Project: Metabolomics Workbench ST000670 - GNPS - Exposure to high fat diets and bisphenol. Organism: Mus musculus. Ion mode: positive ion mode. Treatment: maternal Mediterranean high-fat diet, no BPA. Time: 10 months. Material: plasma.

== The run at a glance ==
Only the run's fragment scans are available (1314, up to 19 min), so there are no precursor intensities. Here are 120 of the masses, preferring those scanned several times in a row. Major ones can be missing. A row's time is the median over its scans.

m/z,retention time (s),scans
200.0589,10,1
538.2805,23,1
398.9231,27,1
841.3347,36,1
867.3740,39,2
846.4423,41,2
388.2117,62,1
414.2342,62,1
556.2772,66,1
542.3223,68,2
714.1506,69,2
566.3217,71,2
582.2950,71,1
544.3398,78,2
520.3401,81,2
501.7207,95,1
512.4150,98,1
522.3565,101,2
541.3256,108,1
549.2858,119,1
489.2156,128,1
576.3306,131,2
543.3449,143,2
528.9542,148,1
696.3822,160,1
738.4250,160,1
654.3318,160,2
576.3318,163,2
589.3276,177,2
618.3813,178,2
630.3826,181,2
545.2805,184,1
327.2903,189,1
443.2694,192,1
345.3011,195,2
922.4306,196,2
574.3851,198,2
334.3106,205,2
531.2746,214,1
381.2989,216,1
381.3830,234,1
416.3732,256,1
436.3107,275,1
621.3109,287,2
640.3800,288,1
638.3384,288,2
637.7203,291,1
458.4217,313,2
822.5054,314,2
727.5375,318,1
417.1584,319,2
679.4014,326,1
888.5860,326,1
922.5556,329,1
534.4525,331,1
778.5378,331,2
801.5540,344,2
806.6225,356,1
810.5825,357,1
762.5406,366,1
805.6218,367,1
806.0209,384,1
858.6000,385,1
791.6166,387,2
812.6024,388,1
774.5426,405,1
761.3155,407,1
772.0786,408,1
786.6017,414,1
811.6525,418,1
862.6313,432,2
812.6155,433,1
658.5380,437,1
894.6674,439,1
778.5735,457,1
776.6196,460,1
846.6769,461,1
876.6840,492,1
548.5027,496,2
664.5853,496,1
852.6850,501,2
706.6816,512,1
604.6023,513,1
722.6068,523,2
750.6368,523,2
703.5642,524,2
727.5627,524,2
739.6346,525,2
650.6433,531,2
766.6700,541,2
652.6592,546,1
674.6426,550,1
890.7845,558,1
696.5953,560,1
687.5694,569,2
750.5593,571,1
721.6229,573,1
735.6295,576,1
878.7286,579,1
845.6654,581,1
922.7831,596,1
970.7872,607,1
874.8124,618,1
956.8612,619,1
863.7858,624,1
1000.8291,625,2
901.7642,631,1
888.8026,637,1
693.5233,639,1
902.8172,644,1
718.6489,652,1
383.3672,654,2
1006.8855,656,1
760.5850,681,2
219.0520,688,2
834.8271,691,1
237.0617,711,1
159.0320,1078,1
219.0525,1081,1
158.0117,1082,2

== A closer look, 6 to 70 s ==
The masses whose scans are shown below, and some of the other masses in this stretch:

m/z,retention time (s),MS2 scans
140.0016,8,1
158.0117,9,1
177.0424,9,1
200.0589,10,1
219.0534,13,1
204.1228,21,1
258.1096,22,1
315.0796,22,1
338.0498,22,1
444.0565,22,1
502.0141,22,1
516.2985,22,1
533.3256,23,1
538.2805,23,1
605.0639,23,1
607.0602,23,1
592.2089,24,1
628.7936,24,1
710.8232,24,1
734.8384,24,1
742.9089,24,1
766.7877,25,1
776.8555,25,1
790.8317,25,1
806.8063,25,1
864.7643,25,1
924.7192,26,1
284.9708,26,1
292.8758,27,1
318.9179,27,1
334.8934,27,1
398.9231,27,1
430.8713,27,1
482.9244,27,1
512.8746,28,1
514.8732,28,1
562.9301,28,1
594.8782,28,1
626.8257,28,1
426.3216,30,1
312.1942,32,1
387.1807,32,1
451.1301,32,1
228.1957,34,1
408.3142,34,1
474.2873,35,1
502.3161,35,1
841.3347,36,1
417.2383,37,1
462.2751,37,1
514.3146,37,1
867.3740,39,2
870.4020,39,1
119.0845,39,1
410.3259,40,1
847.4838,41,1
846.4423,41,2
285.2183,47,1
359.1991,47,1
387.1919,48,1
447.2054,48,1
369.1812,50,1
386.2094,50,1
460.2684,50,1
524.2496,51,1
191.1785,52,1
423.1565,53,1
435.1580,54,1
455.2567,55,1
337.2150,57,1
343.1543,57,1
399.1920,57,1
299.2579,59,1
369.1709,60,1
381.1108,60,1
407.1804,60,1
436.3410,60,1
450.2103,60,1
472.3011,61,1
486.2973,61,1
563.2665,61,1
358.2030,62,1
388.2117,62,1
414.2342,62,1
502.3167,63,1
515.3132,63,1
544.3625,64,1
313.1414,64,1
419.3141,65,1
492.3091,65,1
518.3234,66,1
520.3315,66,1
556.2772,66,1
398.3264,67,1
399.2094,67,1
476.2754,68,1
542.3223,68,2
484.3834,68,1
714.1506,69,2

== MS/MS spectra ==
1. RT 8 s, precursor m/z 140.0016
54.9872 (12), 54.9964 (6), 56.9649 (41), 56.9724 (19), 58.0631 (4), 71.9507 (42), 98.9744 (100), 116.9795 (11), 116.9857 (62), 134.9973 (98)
Reads as inorganic or metal-containing ion.

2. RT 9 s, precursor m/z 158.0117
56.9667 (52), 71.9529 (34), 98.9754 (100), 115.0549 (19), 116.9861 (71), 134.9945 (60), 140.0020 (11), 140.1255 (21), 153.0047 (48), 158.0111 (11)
Probably not a sample metabolite as such: calcium adduct ion, CaC4H8NO3+.

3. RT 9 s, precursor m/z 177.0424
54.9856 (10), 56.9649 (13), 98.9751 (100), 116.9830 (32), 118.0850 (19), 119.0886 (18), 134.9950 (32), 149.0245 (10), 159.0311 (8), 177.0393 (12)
Probably not a sample metabolite as such: calcium adduct ion, CaC5H13O4+.

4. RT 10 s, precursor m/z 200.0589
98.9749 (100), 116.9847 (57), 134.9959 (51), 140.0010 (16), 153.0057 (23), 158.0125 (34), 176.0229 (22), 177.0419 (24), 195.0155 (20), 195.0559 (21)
Probably not a sample metabolite as such: calcium adduct ion, CaC7H14NO3+.

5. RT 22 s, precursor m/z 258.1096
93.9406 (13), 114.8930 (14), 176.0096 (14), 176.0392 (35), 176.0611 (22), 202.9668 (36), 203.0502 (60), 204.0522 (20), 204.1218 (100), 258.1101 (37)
Best ion formula, uncertain: C8H21NO6P+. This spectrum alone may not be enough to confirm it. Much of the strong signal is not assigned to this ion.

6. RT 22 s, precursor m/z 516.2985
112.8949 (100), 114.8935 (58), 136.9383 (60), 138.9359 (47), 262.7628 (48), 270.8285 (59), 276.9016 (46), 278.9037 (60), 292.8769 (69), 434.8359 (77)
Ion formula C26H46NO7S+; adduct and structure open. This ion alone may not settle the call. Much of the strong signal is not assigned to this ion.

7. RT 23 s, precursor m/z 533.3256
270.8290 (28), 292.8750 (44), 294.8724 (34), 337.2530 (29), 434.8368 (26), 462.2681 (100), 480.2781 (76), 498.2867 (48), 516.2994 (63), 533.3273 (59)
Ion C26H49N2O7S+, likely [M+NH4]+ of C26H45NO7S; structure open. Class: Steroids and steroid derivatives.
Ranked candidates for C26H45NO7S [M+NH4]+:
- 0.04 CC(CCC(=O)NCCS(=O)(=O)O)C1CCC2C3CC(O)C4CC(O)CCC4(C)C3CC(O)C12C
- 0.03 taurohyocholic acid, CC(CCC(=O)NCCS(=O)(=O)O)C1CCC2C3C(O)C(O)C4CC(O)CCC4(C)C3CCC12C
- 0.03 CC(CCC(=O)NCCS(=O)(=O)O)C1CCC2C3(O)CCC4CC(O)CCC4(C)C3CC(O)C12C
- 0.90 not listed
Peaks:
- 462.2681: C26H40NO4S+
- 480.2781: C26H42NO5S+ (2 H2O + NH3 lost)
- 498.2867: C26H44NO6S+ (H2O + NH3 lost)
- 516.2994: C26H46NO7S+ (NH3 lost)
- 533.3273: C26H49N2O7S+ precursor

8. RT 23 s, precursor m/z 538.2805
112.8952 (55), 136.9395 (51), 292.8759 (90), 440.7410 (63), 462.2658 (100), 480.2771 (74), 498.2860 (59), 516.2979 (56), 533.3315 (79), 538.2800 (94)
Comes out with scan 7, and together they fit one molecule, C26H45NO7S, as [M+NH4]+ there and [M+Na]+ here. [M+Na]+ of C26H45NO7S; probably Taurocholic acid, CC(CCC(=O)NCCS(=O)(=O)O)C1CCC2C3C(O)CC4CC(O)CCC4(C)C3CC(O)C12C or a near isomer. Much of the strong signal is not assigned to this ion.

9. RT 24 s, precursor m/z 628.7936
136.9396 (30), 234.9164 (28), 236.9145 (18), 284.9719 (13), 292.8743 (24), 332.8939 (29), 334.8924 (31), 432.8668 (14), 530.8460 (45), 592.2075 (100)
Reads as inorganic or metal-containing ion.

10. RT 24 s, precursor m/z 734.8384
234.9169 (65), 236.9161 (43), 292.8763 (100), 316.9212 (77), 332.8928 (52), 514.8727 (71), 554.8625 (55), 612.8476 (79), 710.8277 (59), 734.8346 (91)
Ranked ion formulas (unconfirmed): C19H10BrCl2N2O20+ 0.12. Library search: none.

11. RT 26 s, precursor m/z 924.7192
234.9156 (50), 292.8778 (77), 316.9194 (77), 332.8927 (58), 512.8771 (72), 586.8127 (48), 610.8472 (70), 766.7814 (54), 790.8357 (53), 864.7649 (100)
Formula: undetermined. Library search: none.

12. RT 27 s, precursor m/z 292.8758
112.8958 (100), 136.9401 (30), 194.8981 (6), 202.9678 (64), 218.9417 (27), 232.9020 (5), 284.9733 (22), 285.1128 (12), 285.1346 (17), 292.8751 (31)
Reads as inorganic or metal-containing ion.

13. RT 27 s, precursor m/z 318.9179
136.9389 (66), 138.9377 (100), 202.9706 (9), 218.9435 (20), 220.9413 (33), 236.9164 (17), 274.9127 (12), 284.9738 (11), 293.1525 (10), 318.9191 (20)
Reads as inorganic or metal-containing ion.

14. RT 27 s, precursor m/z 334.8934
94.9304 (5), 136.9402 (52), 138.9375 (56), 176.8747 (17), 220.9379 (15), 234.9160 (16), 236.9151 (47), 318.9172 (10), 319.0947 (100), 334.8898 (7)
Reads as inorganic or metal-containing ion.

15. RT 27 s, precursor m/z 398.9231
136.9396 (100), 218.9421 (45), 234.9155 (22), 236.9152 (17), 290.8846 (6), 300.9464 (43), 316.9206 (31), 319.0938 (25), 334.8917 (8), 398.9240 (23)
Reads as inorganic or metal-containing ion.

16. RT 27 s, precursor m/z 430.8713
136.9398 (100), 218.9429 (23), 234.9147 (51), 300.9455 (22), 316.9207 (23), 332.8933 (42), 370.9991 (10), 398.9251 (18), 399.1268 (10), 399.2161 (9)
Reads as inorganic or metal-containing ion.

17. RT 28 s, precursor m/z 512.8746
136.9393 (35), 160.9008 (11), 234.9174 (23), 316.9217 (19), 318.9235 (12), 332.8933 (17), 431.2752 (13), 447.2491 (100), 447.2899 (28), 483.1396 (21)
Reads as inorganic or metal-containing ion. This scan alone may not settle the call.

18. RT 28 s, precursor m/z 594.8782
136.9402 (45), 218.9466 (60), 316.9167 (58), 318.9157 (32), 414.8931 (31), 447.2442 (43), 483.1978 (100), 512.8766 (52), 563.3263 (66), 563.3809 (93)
Reads as inorganic or metal-containing ion. This scan alone may not settle the call.

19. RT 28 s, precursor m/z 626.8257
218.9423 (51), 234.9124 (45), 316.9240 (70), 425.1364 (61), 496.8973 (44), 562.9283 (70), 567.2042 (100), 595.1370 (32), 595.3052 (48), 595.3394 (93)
Reads as inorganic or metal-containing ion. This scan alone may not settle the call.

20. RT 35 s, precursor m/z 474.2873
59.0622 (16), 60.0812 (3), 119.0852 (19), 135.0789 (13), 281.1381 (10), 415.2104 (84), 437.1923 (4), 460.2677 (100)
By mass alone: 119.0852 C9H11+. Ranked ion formulas (unconfirmed): C27H40NO6+ 0.10. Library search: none.

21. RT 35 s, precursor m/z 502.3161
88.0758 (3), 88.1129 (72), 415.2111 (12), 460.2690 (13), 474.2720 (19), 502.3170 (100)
Neutral losses: C3H6 to 460.2690. Ranked ion formulas (unconfirmed): C29H44NO6+ 0.52. Under C29H44NO6+: fragment formulas: 460.2690 C26H38NO6+, 415.2111 C24H31O6+. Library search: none.

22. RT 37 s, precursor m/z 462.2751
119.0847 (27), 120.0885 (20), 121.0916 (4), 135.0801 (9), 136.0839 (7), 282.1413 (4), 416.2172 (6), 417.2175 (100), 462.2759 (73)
Neutral losses: C2H7N to 417.2175. By mass alone: 119.0847 C9H11+. Formula: undetermined. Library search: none.

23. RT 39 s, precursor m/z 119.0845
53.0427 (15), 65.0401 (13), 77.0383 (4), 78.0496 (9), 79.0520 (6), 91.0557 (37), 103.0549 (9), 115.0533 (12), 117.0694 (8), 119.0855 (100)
Neutral losses: C3H6 to 77.0383. By mass alone: 117.0694 C9H9+, 103.0549 C8H7+, 77.0383 C6H5+. Formula: undetermined. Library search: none.

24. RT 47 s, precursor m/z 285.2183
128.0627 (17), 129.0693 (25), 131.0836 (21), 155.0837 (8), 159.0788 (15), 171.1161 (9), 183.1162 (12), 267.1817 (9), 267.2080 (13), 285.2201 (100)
Neutral losses: H2O to 267.2080. Formula: undetermined. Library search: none.

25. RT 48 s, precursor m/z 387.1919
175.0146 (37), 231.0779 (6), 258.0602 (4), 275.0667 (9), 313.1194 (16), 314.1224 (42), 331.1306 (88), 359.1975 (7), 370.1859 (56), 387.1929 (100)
Best ion formula, uncertain: C21H27N2O5+. This ion alone may not settle the call.
Peaks:
- 275.0667: C13H11N2O5+
- 313.1194: C17H17N2O4+ (C4H10O lost)
- 331.1306: C17H19N2O5+ (C4H8 lost)
- 359.1975: C20H27N2O4+ (CO lost)
- 387.1929: C21H27N2O5+ precursor

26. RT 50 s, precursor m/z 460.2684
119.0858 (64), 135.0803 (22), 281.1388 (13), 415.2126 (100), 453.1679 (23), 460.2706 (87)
Best ion formula, uncertain: C26H38NO6+.
Peaks:
- 119.0858: C9H11+
- 135.0803: C9H11O+
- 281.1388: C15H21O5+
- 415.2126: C24H31O6+ (C2H7N lost)
- 460.2706: C26H38NO6+ precursor

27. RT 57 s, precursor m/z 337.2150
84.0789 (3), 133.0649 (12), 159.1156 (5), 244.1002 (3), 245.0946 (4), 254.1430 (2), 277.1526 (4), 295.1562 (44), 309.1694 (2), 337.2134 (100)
Best ion formula, uncertain: C18H34KO3+. This ion alone may not settle the call.

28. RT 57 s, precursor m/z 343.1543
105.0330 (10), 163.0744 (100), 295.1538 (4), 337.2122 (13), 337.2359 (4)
Tentatively Di(propylene glycol) dibenzoate, CC(COCC(C)OC(=O)c1ccccc1)OC(=O)c1ccccc1 (C20H22O5, [M+H]+). Class: Benzene and substituted derivatives.
Ranked candidates for C20H22O5 [M+H]+:
- 0.67 Di(propylene glycol) dibenzoate, CC(COCC(C)OC(=O)c1ccccc1)OC(=O)c1ccccc1
- 0.09 2-(2-benzoyloxypropoxy)propyl benzoate, CC(COC(=O)c1ccccc1)OCC(C)OC(=O)c1ccccc1
- 0.08 3-(3-benzoyloxypropoxy)propyl benzoate, O=C(OCCCOCCCOC(=O)c1ccccc1)c1ccccc1
- 0.08 2-(1-benzoyloxypropan-2-yloxy)propyl benzoate, CC(COC(=O)c1ccccc1)OC(C)COC(=O)c1ccccc1
- 0.08 not listed
Peaks:
- 105.0330: C7H5O+
- 163.0744: C10H11O2+

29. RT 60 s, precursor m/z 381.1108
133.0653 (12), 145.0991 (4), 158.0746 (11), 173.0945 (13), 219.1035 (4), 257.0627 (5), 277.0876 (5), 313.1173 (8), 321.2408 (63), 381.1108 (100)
Elutes with scan 28, and together they fit one molecule, C20H22O5, as [M+H]+ there and [M+K]+ here. That would make the ion C20H22KO5+.

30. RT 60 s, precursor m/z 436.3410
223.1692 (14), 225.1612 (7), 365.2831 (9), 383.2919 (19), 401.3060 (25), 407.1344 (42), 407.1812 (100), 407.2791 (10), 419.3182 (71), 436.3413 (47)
Best ion formula, uncertain: C26H46NO4+. This scan alone may not settle the call.

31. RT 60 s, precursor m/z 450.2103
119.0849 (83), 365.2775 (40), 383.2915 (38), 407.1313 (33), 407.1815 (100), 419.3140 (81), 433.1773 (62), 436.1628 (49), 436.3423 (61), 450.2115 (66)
By mass alone: 119.0849 C9H11+. Formula: undetermined. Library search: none.

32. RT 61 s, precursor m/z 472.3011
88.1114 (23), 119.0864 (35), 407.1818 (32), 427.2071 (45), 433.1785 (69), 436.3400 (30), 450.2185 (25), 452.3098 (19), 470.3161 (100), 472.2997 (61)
Best ion formula, uncertain: C23H42N3O7+. This spectrum alone may not be enough to confirm it. Much of the strong signal is not assigned to this ion.

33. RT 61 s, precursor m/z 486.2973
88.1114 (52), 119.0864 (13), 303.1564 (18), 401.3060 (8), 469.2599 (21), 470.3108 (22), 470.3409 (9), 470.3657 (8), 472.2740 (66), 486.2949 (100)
By mass alone: 119.0864 C9H11+, 88.1114 C5H14N+. Formula: undetermined. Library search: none.

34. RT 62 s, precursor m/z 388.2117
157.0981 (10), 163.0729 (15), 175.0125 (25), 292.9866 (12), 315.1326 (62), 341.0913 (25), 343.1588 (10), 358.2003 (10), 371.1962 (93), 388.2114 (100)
Neutral losses: CH2O to 358.2003. Formula: undetermined. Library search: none.

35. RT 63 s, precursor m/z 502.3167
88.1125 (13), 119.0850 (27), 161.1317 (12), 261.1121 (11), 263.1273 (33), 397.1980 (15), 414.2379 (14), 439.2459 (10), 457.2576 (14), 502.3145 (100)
Neutral losses: C2H7N to 457.2576. By mass alone: 161.1317 C12H17+, 119.0850 C9H11+, 88.1125 C5H14N+. Formula: undetermined. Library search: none.

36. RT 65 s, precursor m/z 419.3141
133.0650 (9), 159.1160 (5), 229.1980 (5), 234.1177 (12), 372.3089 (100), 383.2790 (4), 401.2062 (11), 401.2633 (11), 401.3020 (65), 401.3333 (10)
Neutral losses: H2O to 401.3020. Ranked ion formulas (unconfirmed): C21H43N2O6+ 0.12. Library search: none.

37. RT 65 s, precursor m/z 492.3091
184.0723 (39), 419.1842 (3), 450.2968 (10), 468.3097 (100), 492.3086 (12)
Best ion formula, uncertain: C24H47NO7P+.

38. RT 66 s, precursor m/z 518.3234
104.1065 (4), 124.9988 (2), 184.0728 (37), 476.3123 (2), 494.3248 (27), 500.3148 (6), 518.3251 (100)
lysophosphatidylcholine; LPC 18:3; C26H48NO7P; [M+H]+. The chain is known only by its carbons and double bonds.
Peaks:
- 104.1065: C5H14NO+
- 124.9988: C2H6O4P+
- 184.0728: C5H15NO4P+
- 476.3123: C24H47NO6P+ (C2H2O lost)
- 500.3148: C26H47NO6P+ (H2O lost)
- 518.3251: C26H49NO7P+ precursor

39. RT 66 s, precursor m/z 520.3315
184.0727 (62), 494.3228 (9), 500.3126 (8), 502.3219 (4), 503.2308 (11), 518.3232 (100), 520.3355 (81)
Tentatively the lipid LPC 18:3 (C26H48NO7P, [M+H]+). What was isolated is the M+2 isotope of that ion.

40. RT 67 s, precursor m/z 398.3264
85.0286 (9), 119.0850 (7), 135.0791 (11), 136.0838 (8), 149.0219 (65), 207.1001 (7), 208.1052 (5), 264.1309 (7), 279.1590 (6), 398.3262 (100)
Ion formula C23H44NO4+; adduct and structure open. This scan alone may not settle the call.

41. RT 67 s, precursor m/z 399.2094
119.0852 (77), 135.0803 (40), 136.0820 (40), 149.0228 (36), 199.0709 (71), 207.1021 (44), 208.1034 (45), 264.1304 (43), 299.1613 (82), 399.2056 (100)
By mass alone: 119.0852 C9H11+. Formula: undetermined. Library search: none.

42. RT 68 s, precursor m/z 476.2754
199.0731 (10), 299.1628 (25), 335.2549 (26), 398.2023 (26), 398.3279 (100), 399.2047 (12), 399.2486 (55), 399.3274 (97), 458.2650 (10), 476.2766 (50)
Neutral losses: H2O to 458.2650, C2H8NO4P to 335.2549. Formula: undetermined. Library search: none.

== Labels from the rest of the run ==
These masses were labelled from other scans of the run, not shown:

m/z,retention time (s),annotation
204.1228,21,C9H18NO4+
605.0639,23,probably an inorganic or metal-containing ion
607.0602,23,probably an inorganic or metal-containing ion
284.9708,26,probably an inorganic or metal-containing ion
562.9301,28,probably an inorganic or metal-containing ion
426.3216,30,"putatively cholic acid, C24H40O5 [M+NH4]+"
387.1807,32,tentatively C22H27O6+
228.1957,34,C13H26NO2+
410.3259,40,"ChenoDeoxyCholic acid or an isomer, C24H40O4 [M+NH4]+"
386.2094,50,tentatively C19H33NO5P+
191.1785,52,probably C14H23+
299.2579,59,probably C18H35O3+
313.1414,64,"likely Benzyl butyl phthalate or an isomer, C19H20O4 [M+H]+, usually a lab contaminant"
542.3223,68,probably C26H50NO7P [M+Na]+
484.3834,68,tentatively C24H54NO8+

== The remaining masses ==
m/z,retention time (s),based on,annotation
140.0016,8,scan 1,probably an inorganic or metal-containing ion
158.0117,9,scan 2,probably a calcium adduct ion
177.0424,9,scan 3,probably a calcium adduct ion
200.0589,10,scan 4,probably a calcium adduct ion
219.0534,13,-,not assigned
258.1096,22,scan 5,tentatively C8H21NO6P+ (the spectrum may be mixed)
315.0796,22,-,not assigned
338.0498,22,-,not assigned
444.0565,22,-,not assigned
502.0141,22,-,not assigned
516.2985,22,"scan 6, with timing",probably [M+H]+ of the molecule that gives 538.2805 (likely Taurocholic acid or an isomer)
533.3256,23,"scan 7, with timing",probably [M+NH4]+ of the molecule that gives 538.2805 (likely Taurocholic acid or an isomer)
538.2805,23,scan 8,"likely Taurocholic acid or an isomer, C26H45NO7S [M+Na]+ (the spectrum may be mixed)"
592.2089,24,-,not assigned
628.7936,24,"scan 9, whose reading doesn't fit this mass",not assigned
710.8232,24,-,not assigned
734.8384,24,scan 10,not assigned
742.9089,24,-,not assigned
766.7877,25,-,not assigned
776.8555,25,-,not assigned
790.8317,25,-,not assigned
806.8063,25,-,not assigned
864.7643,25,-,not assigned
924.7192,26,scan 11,not assigned
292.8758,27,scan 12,probably an inorganic or metal-containing ion
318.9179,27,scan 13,probably an inorganic or metal-containing ion
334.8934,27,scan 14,probably an inorganic or metal-containing ion
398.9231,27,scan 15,probably an inorganic or metal-containing ion
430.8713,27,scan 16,probably an inorganic or metal-containing ion
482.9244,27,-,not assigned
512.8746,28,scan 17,probably an inorganic or metal-containing ion
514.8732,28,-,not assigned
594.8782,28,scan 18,probably an inorganic or metal-containing ion
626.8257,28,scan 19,probably an inorganic or metal-containing ion
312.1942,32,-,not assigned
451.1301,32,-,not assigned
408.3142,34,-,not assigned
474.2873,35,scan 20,not assigned
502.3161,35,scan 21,not assigned
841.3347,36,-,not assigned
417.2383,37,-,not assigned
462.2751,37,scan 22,not assigned
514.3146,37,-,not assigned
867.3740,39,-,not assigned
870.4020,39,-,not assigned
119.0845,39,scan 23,not assigned
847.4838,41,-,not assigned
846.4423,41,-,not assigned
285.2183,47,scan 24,not assigned
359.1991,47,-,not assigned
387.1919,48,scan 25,tentatively C21H27N2O5+
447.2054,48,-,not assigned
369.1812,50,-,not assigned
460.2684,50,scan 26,tentatively C26H38NO6+
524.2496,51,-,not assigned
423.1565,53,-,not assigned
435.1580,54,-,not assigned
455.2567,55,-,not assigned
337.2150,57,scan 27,tentatively C18H34KO3+
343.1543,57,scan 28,"tentatively Di(propylene glycol) dibenzoate, C20H22O5 [M+H]+, usually a lab contaminant"
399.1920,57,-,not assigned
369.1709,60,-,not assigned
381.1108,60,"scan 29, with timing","probably [M+K]+ of the molecule that gives 343.1543 (tentatively Di(propylene glycol) dibenzoate), usually a lab contaminant"
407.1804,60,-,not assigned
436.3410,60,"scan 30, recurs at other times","tentatively C26H46NO4+ (perhaps background, or a peak's tail)"
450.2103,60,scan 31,not assigned
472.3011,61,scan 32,tentatively C23H42N3O7+ (the spectrum may be mixed)
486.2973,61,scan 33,not assigned
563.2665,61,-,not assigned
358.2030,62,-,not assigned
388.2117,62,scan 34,not assigned
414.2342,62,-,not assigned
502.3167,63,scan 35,not assigned
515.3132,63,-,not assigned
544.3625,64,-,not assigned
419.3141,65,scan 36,not assigned
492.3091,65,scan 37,tentatively C24H47NO7P+
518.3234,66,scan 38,"LPC 18:3, C26H48NO7P [M+H]+"
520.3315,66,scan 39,perhaps an isotope peak of C26H49NO7P+
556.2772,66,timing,probably [M+K]+ of the molecule that gives 518.3234 (LPC 18:3)
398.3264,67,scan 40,probably C23H44NO4+
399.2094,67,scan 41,not assigned
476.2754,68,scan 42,not assigned
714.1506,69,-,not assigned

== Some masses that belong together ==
- At 23 s, 3 masses probably come from one molecule, likely Taurocholic acid or an isomer (C26H45NO7S): 538.2805 [M+Na]+, 516.2985 [M+H]+ and 533.3256 [M+NH4]+.
- At 57 s, 2 masses probably come from one molecule, tentatively Di(propylene glycol) dibenzoate (C20H22O5), usually a lab contaminant: 343.1543 [M+H]+ and 381.1108 [M+K]+.
- At 66 s, 2 masses probably come from one molecule, LPC 18:3 (C26H48NO7P): 518.3234 [M+H]+ and 556.2772 [M+K]+.